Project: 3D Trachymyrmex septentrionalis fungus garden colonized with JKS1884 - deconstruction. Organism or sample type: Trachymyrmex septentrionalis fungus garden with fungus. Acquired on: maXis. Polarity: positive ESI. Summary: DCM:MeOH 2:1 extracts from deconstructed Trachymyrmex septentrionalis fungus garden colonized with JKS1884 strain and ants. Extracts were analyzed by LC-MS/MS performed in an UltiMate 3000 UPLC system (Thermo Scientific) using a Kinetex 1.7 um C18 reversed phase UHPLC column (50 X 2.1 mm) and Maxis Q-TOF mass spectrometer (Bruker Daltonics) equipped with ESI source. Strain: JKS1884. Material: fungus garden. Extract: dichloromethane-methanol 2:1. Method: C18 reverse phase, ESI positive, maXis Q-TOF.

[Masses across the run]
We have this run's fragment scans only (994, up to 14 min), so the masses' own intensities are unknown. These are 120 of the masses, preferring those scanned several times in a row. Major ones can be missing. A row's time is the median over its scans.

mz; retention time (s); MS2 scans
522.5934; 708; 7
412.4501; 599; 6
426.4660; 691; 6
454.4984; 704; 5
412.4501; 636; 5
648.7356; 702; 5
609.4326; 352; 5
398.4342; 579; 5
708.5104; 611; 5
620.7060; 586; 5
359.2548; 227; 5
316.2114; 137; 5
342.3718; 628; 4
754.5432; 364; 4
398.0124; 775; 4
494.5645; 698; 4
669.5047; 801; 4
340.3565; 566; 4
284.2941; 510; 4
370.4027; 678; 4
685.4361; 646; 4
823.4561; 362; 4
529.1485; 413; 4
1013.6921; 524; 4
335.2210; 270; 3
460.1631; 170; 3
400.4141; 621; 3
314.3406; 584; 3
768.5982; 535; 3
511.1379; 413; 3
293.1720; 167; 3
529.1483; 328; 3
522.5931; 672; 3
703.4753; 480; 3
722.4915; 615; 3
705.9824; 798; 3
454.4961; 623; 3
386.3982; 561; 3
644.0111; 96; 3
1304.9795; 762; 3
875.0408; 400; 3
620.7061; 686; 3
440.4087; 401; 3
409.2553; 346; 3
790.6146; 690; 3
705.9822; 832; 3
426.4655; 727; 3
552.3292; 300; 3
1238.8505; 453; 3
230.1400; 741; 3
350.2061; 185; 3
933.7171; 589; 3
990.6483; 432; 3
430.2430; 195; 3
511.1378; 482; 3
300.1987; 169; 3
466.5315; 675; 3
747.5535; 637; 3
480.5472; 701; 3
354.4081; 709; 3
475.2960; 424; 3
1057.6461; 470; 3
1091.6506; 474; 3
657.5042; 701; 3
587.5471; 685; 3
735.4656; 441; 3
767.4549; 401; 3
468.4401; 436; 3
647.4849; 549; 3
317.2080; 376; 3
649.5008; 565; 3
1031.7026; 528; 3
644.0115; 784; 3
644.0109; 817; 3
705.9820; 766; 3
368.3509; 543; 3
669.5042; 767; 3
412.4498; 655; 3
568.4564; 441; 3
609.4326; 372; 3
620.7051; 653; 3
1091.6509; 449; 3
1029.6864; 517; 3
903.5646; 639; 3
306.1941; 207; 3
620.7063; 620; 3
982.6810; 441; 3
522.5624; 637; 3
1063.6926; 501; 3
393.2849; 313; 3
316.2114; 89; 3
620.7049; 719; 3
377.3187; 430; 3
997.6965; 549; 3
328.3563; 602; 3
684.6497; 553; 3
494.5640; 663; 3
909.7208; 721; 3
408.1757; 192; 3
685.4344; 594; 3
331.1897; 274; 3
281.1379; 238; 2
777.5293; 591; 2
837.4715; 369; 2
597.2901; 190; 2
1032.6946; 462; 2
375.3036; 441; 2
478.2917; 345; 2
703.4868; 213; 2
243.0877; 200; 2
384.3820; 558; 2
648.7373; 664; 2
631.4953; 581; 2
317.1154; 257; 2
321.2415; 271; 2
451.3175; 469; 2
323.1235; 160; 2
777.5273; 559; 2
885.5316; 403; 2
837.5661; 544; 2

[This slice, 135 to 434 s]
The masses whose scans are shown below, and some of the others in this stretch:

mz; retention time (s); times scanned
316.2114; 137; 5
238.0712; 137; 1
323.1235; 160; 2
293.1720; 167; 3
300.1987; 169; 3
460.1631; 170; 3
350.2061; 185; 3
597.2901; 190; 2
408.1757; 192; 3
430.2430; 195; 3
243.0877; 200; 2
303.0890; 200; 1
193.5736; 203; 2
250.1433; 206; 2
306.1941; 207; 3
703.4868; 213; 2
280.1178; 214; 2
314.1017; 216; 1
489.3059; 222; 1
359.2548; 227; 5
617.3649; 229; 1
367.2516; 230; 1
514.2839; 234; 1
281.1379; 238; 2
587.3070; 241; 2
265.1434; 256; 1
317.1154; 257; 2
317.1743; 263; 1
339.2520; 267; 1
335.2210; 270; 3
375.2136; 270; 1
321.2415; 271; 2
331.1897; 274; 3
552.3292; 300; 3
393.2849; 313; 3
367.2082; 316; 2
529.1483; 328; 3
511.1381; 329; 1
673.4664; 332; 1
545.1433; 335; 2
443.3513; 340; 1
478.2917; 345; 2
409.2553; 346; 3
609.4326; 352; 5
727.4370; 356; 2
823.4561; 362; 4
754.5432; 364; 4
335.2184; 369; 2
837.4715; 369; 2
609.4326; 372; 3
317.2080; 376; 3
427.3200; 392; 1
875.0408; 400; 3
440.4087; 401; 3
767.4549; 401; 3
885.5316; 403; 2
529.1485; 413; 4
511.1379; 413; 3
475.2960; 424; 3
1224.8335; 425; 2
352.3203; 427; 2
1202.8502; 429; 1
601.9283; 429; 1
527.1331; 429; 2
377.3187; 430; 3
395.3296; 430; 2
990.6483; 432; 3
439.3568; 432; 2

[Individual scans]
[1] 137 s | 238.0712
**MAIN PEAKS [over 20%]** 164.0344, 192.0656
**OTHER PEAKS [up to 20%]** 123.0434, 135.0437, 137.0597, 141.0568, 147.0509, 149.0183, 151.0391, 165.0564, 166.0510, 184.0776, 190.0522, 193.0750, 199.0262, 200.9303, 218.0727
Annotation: Ion C11H12NO5+, likely [M+H]+ of C11H11NO5; structure open.
Chance of each structure for C11H11NO5 [M+H]+: CC(C(=O)O)N1Cc2c(O)cc(O)cc2C1=O (in silico) 19%; none of these 81%
Annotated peaks: 123.0434 = C7H7O2+ loss of C4H5NO3; 137.0597 = C8H9O2+ loss of C3H3NO3; 151.0391 = C8H7O3+ loss of C3H5NO2; 164.0344 = C8H6NO3+ loss of C3H6O2; 166.0510 = C8H8NO3+ loss of C3H4O2; 192.0656 = C10H10NO3+ loss of CH2O2

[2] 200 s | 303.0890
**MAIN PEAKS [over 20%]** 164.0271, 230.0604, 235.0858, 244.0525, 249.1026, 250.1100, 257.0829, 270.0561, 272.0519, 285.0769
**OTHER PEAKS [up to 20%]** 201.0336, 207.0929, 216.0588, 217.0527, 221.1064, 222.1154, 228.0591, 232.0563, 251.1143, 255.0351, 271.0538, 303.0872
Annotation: Formula only (level 4): C16H15ClN2O2, [M+H]+.
Annotated peaks: 164.0271 = C9H7ClN+ loss of C7H9NO2; 201.0336 = C12H8ClN+•; 216.0588 = C13H11ClN+ loss of C3H5NO2; 217.0527 = C12H10ClN2+ loss of C4H6O2; 221.1064 = C15H13N2+ loss of CH3ClO2; 222.1154 = C15H14N2+•; 228.0591 = C14H11ClN+ loss of C2H5NO2; 230.0604 = C13H11ClN2+•; 235.0858 = C15H11N2O+; 244.0525 = C14H11ClNO+ loss of C2H5NO; 249.1026 = C16H13N2O+; 250.1100 = C16H14N2O+•; 257.0829 = C15H14ClN2+ loss of CH2O2; 270.0561 = C15H11ClN2O+•; 303.0872 = C16H16ClN2O2+ precursor

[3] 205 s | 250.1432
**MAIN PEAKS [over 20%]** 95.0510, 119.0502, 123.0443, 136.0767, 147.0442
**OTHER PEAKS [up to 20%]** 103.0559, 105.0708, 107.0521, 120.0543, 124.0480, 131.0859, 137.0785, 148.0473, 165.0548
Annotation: Ion formula C14H20NO3+; adduct and structure open.
Annotated peaks: 119.0502 = C8H7O+ loss of C6H13NO2; 123.0443 = C7H7O2+ loss of C7H13NO; 136.0767 = C8H10NO+ loss of C6H10O2; 147.0442 = C9H7O2+ loss of C5H13NO; 165.0548 = C9H9O3+ loss of C5H11N

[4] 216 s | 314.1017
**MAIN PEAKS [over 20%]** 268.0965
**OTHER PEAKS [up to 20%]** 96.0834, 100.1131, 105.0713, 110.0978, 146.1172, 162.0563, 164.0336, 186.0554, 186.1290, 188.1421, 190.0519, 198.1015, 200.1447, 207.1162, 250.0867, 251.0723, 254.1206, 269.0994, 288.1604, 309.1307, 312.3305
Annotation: Ion C17H16NO5+, likely [M+H]+ of C17H15NO5; structure open. Class: Carboxylic acids and derivatives.
Chance of each structure for C17H15NO5 [M+H]+: O=C(O)C(Cc1ccccc1)N1Cc2c(O)cc(O)cc2C1=O (in silico) 19%; none of these 81%
Annotated peaks: 164.0336 = C8H6NO3+ loss of C9H10O2; 250.0867 = C16H12NO2+ loss of CH2O2 + H2O; 268.0965 = C16H14NO3+ loss of CH2O2

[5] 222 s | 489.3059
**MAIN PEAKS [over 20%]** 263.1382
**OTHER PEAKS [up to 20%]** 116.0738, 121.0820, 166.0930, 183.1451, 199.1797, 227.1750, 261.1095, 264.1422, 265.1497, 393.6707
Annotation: Ion formula C26H41N4O5+; adduct and structure open.
Annotated peaks: 199.1797 = C11H23N2O+; 263.1382 = C14H19N2O3+

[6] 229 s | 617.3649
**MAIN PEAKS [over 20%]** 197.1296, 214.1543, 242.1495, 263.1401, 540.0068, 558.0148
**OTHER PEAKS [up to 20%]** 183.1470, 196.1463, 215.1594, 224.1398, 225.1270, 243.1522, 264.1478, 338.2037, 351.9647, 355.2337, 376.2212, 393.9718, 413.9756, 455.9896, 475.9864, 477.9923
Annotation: Ion C31H49N6O7+, likely [M+H]+ of C31H48N6O7; structure open.
Annotated peaks: 197.1296 = C10H17N2O2+; 224.1398 = C11H18N3O2+; 225.1270 = C16H17O+; 242.1495 = C11H20N3O3+; 263.1401 = C14H19N2O3+; 338.2037 = C12H28N5O6+; 355.2337 = C17H31N4O4+

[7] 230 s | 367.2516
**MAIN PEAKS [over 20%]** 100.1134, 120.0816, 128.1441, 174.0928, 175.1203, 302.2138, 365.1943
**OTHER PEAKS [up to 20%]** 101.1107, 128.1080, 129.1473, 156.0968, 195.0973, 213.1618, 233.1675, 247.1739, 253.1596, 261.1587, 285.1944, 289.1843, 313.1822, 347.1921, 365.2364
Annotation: By mass alone: 128.1441 C8H18N+, 128.1080 C7H14NO+, 120.0816 C8H10N+. Formula: undetermined. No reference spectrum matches.

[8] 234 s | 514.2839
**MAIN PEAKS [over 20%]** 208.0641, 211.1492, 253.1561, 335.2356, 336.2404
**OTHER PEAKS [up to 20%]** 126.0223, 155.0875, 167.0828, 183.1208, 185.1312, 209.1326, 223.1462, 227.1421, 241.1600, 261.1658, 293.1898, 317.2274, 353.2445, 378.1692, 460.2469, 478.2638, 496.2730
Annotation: Ion C26H44NO7S+, likely [M+H]+ of C26H43NO7S; structure open.
Chance of each structure for C26H43NO7S [M+H]+: 7-oxo-taurodeoxycholate, CC(CCC(=O)NCCS(=O)(=O)O)C1CCC2C3C(=O)CC4CC(O)CCC4(C)C3CC(O)C12C 49%; CC(CCC(=O)NCCS(=O)(=O)O)C1CCC23C4C(CC(O)C12C)C1(C)CCC(O)CC1CC43O 3%; none of these 48%
Annotated peaks: 126.0223 = C2H8NO3S+; 183.1208 = C11H19S+; 208.0641 = C7H14NO4S+; 209.1326 = C16H17+; 211.1492 = C16H19+; 227.1421 = C16H19O+; 241.1600 = C17H21O+; 317.2274 = C24H29+; 335.2356 = C24H31O+; 460.2469 = C23H40O7S+•; 478.2638 = C26H40NO5S+ loss of 2 H2O; 496.2730 = C26H42NO6S+ loss of H2O

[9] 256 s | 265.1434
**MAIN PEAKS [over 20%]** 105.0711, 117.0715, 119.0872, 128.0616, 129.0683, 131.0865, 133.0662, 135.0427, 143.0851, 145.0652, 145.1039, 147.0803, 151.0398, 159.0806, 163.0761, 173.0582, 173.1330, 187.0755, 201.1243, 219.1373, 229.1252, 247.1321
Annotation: Ion formula C15H21O4+; adduct and structure open.
Annotated peaks: 128.0616 = C10H8+•; 131.0865 = C10H11+ loss of C5H10O4; 143.0851 = C11H11+ loss of C4H10O4; 145.0652 = C10H9O+ loss of C5H12O3; 147.0803 = C10H11O+ loss of C5H10O3; 151.0398 = C8H7O3+ loss of C7H14O; 159.0806 = C11H11O+ loss of C4H10O3; 163.0761 = C10H11O2+ loss of C5H10O2; 173.1330 = C13H17+ loss of C2H4O4; 187.0755 = C12H11O2+; 219.1373 = C14H19O2+ loss of CH2O2; 247.1321 = C15H19O3+ loss of H2O

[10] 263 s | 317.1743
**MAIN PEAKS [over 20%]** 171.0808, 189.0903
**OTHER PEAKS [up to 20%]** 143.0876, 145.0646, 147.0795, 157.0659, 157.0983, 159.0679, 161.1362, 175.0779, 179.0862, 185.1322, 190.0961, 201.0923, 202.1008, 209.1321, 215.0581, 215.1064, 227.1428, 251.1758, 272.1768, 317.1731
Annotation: Ion C19H25O4+, likely [M+H]+ of C19H24O4; structure open. Class: Prenol lipids.
Annotated peaks: 145.0646 = C10H9O+ loss of C9H16O3; 157.0659 = C11H9O+ loss of C8H16O3; 171.0808 = C12H11O+ loss of C7H14O3; 185.1322 = C14H17+ loss of C5H8O4; 189.0903 = C12H13O2+ loss of C7H12O2; 201.0923 = C13H13O2+ loss of C6H12O2; 209.1321 = C16H17+ loss of C3H8O4; 215.1064 = C14H15O2+ loss of C5H10O2; 227.1428 = C16H19O+ loss of C3H6O3; 317.1731 = C19H25O4+ precursor

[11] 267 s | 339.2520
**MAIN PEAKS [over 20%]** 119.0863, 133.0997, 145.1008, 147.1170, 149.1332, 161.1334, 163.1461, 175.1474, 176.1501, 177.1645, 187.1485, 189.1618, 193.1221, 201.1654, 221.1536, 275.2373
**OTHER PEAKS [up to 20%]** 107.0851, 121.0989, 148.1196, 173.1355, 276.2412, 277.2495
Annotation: Ion formula C20H35O4+; adduct and structure open.
Annotated peaks: 107.0851 = C8H11+; 119.0863 = C9H11+; 145.1008 = C11H13+; 147.1170 = C11H15+ loss of C9H20O4; 149.1332 = C11H17+ loss of C9H18O4; 161.1334 = C12H17+ loss of C8H18O4; 175.1474 = C13H19+ loss of C7H16O4; 177.1645 = C13H21+ loss of C7H14O4; 193.1221 = C12H17O2+ loss of C8H18O2; 221.1536 = C14H21O2+ loss of C6H14O2; 275.2373 = C19H31O+ loss of CH2O2 + H2O

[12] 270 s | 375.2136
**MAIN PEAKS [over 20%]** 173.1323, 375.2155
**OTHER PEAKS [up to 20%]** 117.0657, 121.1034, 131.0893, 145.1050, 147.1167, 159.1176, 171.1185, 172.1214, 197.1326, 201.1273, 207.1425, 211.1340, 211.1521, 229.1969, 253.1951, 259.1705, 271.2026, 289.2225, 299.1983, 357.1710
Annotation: Ion formula C20H32NaO5+; adduct and structure open.
Annotated peaks: 147.1167 = C11H15+; 159.1176 = C12H15+; 173.1323 = C13H17+; 197.1326 = C15H17+; 201.1273 = C14H17O+; 211.1340 = C12H19O3+ loss of C8H13NaO2; 253.1951 = C19H25+; 259.1705 = C17H23O2+; 271.2026 = C17H28NaO+ loss of C3H4O4; 299.1983 = C18H28NaO2+ loss of C2H4O3; 375.2155 = C20H32NaO5+ precursor

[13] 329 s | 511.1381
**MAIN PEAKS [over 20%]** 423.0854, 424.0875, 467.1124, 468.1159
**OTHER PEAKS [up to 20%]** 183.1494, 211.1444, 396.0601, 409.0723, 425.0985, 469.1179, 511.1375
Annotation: Ion formula C30H23O8+; adduct and structure open. This ion alone may not settle the call.
Annotated peaks: 423.0854 = C26H15O6+ loss of C4H8O2; 467.1124 = C28H19O7+ loss of C2H4O; 511.1375 = C30H23O8+ precursor

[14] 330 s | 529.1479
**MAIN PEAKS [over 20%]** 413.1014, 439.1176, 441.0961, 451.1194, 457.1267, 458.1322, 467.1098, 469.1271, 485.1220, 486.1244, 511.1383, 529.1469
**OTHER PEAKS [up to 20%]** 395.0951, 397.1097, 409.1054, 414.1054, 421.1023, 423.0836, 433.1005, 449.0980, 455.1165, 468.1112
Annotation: Ion C30H25O9+, likely [M+H]+ of C30H24O9; structure open.
Chance of each structure: Chrysoaphin-sl-1, CC1OC(C)C2OC3=CC(=O)c4c(O)c5c6c7c8c9c(c(O)c1c2c9c3c47)C(=O)CC8(O)OC6C(C)OC5C as [M+H]+ 26%; xanthoaphin, CC1OC(C)C2OC3(O)CC(=O)c4c(O)c5c6c7c8c9c(c(O)c1c2c9c3c47)C(=O)CC8(O)OC6C(C)OC5C as [M+H-H2O]+ 12%; none of these 62%
Annotated peaks: 397.1097 = C25H17O5+ loss of C5H8O4; 409.1054 = C26H17O5+ loss of C4H8O4; 413.1014 = C25H17O6+ loss of C5H8O3; 439.1176 = C27H19O6+ loss of C3H6O3; 441.0961 = C26H17O7+ loss of C4H8O2; 451.1194 = C28H19O6+ loss of C2H6O3; 457.1267 = C27H21O7+ loss of C3H4O2; 469.1271 = C28H21O7+ loss of C2H4O2; 485.1220 = C28H21O8+ loss of C2H4O; 511.1383 = C30H23O8+ loss of H2O; 529.1469 = C30H25O9+ precursor

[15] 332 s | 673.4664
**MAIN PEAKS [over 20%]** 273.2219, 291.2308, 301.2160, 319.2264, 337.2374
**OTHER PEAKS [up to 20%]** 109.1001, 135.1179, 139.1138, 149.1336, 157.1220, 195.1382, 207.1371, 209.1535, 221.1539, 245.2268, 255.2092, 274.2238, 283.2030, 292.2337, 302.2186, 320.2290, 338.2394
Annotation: Ion formula C40H65O8+; adduct and structure open.
Annotated peaks: 135.1179 = C10H15+; 149.1336 = C11H17+; 157.1220 = C9H17O2+; 195.1382 = C12H19O2+; 209.1535 = C13H21O2+; 221.1539 = C14H21O2+; 245.2268 = C18H29+; 273.2219 = C19H29O+; 291.2308 = C19H31O2+; 301.2160 = C20H29O2+; 319.2264 = C20H31O3+; 337.2374 = C20H33O4+

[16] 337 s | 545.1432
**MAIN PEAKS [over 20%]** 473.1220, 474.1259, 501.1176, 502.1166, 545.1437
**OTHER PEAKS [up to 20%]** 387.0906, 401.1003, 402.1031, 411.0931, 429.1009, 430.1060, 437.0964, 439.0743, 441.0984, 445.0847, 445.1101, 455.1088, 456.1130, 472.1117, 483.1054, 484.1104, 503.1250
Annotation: Ion formula probably C30H25O10+.
Annotated peaks: 401.1003 = C24H17O6+ loss of C6H8O4; 473.1220 = C27H21O8+ loss of C3H4O2; 483.1054 = C28H19O8+ loss of C2H6O2; 501.1176 = C28H21O9+ loss of C2H4O; 545.1437 = C30H25O10+ precursor

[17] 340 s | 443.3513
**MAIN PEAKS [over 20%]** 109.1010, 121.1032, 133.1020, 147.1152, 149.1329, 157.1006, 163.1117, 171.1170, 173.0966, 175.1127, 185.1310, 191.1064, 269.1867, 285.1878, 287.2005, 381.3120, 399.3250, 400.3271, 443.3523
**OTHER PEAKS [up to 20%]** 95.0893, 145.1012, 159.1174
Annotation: Ion formula C29H47O3+; adduct and structure open.
Annotated peaks: 109.1010 = C8H13+; 133.1020 = C10H13+; 145.1012 = C11H13+; 149.1329 = C11H17+; 157.1006 = C12H13+; 159.1174 = C12H15+; 163.1117 = C11H15O+; 171.1170 = C13H15+; 173.0966 = C12H13O+; 175.1127 = C12H15O+; 191.1064 = C12H15O2+; 287.2005 = C19H27O2+ loss of C10H20O; 399.3250 = C27H43O2+ loss of C2H4O; 443.3523 = C29H47O3+ precursor

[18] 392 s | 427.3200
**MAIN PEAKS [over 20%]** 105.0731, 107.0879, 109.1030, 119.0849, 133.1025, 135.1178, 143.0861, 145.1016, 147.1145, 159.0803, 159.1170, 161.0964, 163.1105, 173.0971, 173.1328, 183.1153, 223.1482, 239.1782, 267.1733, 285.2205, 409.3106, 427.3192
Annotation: Ion formula C28H43O3+; adduct and structure open.
Annotated peaks: 119.0849 = C9H11+; 135.1178 = C10H15+; 143.0861 = C11H11+; 145.1016 = C11H13+; 159.0803 = C11H11O+; 159.1170 = C12H15+; 161.0964 = C11H13O+; 173.0971 = C12H13O+; 173.1328 = C13H17+; 223.1482 = C17H19+; 267.1733 = C19H23O+ loss of C9H20O2; 285.2205 = C20H29O+ loss of C8H14O2; 409.3106 = C28H41O2+ loss of H2O; 427.3192 = C28H43O3+ precursor

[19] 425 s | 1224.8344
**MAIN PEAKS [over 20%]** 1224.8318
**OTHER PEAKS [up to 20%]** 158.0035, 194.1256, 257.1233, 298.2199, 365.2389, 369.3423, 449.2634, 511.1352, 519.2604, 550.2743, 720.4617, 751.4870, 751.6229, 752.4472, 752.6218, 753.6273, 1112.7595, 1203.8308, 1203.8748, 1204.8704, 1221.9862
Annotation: Ion formula probably C62H111N11NaO12+.
Annotated peaks: 298.2199 = C9H28N7O4+; 369.3423 = C16H42N8Na+; 1224.8318 = C62H111N11NaO12+ precursor

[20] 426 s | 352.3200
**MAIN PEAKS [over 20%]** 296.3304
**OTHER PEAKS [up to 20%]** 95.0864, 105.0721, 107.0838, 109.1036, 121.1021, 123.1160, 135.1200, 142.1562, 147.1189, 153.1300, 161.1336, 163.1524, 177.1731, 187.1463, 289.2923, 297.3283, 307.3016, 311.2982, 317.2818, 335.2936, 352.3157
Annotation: Ion formula C22H42NO2+; adduct and structure open.
Annotated peaks: 95.0864 = C7H11+; 121.1021 = C9H13+; 161.1336 = C12H17+; 296.3304 = C20H42N+ loss of C2O2; 307.3016 = C21H39O+ loss of CH3NO; 335.2936 = C22H39O2+ loss of NH3

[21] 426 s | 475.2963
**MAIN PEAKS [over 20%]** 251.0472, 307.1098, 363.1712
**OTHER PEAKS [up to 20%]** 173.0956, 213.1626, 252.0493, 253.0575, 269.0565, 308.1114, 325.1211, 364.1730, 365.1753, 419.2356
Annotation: Ion C28H44O4P+, likely [M+H]+ of C28H43O4P; structure open.
Annotated peaks: 251.0472 = C12H12O4P+; 307.1098 = C16H20O4P+ loss of C12H24; 363.1712 = C20H28O4P+ loss of C8H16

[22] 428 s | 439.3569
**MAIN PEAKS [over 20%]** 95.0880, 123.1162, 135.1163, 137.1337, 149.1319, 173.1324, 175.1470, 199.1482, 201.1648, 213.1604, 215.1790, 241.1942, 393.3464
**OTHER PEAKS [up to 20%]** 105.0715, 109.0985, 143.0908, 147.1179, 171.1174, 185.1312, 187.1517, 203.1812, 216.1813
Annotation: Ion formula C30H47O2+; adduct and structure open.

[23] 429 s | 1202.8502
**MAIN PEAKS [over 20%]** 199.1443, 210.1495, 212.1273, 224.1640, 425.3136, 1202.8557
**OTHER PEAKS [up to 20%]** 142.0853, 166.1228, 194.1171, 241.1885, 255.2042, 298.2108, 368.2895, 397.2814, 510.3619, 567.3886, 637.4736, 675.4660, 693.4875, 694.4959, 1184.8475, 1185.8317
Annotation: Ion C62H112N11O12+, likely [M+H]+ of C62H111N11O12; structure open.
Chance of each structure for C62H111N11O12 [M+H]+: Isocyclosporin A, CC=CCC(C)C1OC(=O)C(C(C)C)N(C)C(=O)C(CC(C)C)N(C)C(=O)C(CC(C)C)N(C)C(=O)C(C)NC(=O)C(C)NC(=O)C(CC(C)C)N(C)C(=O)C(C(C)C)NC(=O)C(CC(C)C)N(C)C(=O)CN(C)C(=O)C(CC)NC(=O)C1NC 6%; CCC1NC(=O)C(C(C)C(C)CC=O)N(C)C(=O)C(C(C)C)N(C)C(=O)C(CC(C)C)N(C)C(=O)C(CC(C)C)N(C)C(=O)C(C)NC(=O)C(C)NC(=O)C(CC(C)C)N(C)C(=O)C(C(C)C)NC(=O)C(CC(C)C)N(C)C(=O)C(C)N(C)C1=O 4%; CC=CCC(C)C(O)C1C(=O)NC(CC)C(=O)N(C)CC(=O)N(C)C(CC(C)C)C(=O)NC(C(C)C)C(=O)N(C)C(CC(C)C)C(=O)NC(C)C(=O)N(C)CC(=O)N(C)C(CC(C)C)C(=O)N(C)C(CC(C)C)C(=O)N(C)C(C(C)C)C(=O)N1C 3%; none of these 87%
Annotated peaks: 166.1228 = C10H16NO+; 194.1171 = C11H16NO2+; 199.1443 = C10H19N2O2+; 210.1495 = C12H20NO2+; 224.1640 = C13H22NO2+; 241.1885 = C9H21N8+; 255.2042 = C10H23N8+; 298.2108 = C11H24N9O+; 1202.8557 = C62H112N11O12+ precursor

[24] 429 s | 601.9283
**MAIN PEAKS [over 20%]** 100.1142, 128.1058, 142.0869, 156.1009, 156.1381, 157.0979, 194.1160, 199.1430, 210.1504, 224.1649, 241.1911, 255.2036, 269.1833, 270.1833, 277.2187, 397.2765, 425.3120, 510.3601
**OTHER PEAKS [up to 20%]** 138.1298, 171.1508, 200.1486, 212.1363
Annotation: By mass alone: 142.0869 C7H12NO2+. Formula: undetermined. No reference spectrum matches.

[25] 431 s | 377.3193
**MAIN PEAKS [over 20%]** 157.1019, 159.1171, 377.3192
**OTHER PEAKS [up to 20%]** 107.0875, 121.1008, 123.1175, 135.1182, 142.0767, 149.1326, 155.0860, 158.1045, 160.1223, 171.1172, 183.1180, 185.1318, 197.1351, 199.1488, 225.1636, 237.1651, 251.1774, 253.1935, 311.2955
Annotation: Ion formula probably C28H41+.
Annotated peaks: 149.1326 = C11H17+; 155.0860 = C12H11+; 157.1019 = C12H13+; 159.1171 = C12H15+; 171.1172 = C13H15+; 183.1180 = C14H15+ loss of C14H26; 377.3192 = C28H41+ precursor

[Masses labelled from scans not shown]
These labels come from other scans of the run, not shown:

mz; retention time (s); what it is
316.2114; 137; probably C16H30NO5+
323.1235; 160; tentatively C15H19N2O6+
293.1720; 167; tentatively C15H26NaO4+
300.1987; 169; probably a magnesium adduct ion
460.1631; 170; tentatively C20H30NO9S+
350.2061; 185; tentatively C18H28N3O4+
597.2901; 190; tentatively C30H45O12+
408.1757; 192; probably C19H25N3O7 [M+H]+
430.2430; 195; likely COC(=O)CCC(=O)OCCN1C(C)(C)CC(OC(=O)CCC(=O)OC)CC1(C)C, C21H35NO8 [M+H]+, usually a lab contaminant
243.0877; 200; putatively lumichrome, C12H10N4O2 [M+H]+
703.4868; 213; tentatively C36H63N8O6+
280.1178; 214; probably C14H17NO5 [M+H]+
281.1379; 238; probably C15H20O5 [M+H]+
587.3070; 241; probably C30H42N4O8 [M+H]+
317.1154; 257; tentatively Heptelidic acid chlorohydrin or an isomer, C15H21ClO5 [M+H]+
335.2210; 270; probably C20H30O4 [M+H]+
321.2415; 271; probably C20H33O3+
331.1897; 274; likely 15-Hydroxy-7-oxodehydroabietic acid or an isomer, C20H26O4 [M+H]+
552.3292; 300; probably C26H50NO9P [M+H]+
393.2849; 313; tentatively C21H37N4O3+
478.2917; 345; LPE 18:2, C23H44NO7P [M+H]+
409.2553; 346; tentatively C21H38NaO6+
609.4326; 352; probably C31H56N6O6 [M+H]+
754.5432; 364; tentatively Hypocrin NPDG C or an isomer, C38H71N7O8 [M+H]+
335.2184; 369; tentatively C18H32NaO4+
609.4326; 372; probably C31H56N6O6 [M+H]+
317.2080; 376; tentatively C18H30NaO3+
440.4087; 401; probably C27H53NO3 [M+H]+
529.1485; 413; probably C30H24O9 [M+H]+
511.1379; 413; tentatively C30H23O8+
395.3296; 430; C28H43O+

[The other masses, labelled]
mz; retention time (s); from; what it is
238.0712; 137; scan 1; probably C11H11NO5 [M+H]+
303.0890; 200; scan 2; probably C16H15ClN2O2 [M+H]+
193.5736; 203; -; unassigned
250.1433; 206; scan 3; C14H20NO3+
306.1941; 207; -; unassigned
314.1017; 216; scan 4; probably C17H15NO5 [M+H]+
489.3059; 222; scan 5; C26H41N4O5+
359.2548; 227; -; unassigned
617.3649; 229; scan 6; probably C31H48N6O7 [M+H]+
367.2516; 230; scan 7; unassigned
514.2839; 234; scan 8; probably C26H43NO7S [M+H]+
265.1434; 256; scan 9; C15H21O4+
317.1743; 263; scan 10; probably C19H24O4 [M+H]+
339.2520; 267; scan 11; C20H35O4+
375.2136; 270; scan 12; C20H32NaO5+
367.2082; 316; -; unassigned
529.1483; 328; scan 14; probably C30H24O9 [M+H]+
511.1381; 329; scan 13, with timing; probably [M+H-H2O]+ of the molecule that gives 529.1483 (C30H24O9)
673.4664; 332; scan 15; C40H65O8+
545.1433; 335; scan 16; tentatively C30H25O10+
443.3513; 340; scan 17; C29H47O3+
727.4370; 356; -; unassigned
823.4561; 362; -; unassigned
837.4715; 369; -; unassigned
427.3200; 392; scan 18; C28H43O3+
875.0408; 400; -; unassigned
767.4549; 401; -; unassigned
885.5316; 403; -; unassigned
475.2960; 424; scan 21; probably C28H43O4P [M+H]+
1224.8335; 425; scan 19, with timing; probably [M+Na]+ of the molecule that gives 1202.8502 (C62H111N11O12)
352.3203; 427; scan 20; C22H42NO2+
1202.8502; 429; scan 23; probably C62H111N11O12 [M+H]+
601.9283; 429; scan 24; unassigned
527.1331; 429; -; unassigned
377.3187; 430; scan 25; tentatively C28H41+
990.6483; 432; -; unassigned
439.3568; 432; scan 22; probably C30H47O2+

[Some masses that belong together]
- At 328 s, 2 masses probably come from one molecule, C30H24O9: 529.1483 [M+H]+ and 511.1381 [M+H-H2O]+.
- At 429 s, 2 masses probably come from one molecule, C62H111N11O12: 1202.8502 [M+H]+ and 1224.8335 [M+Na]+.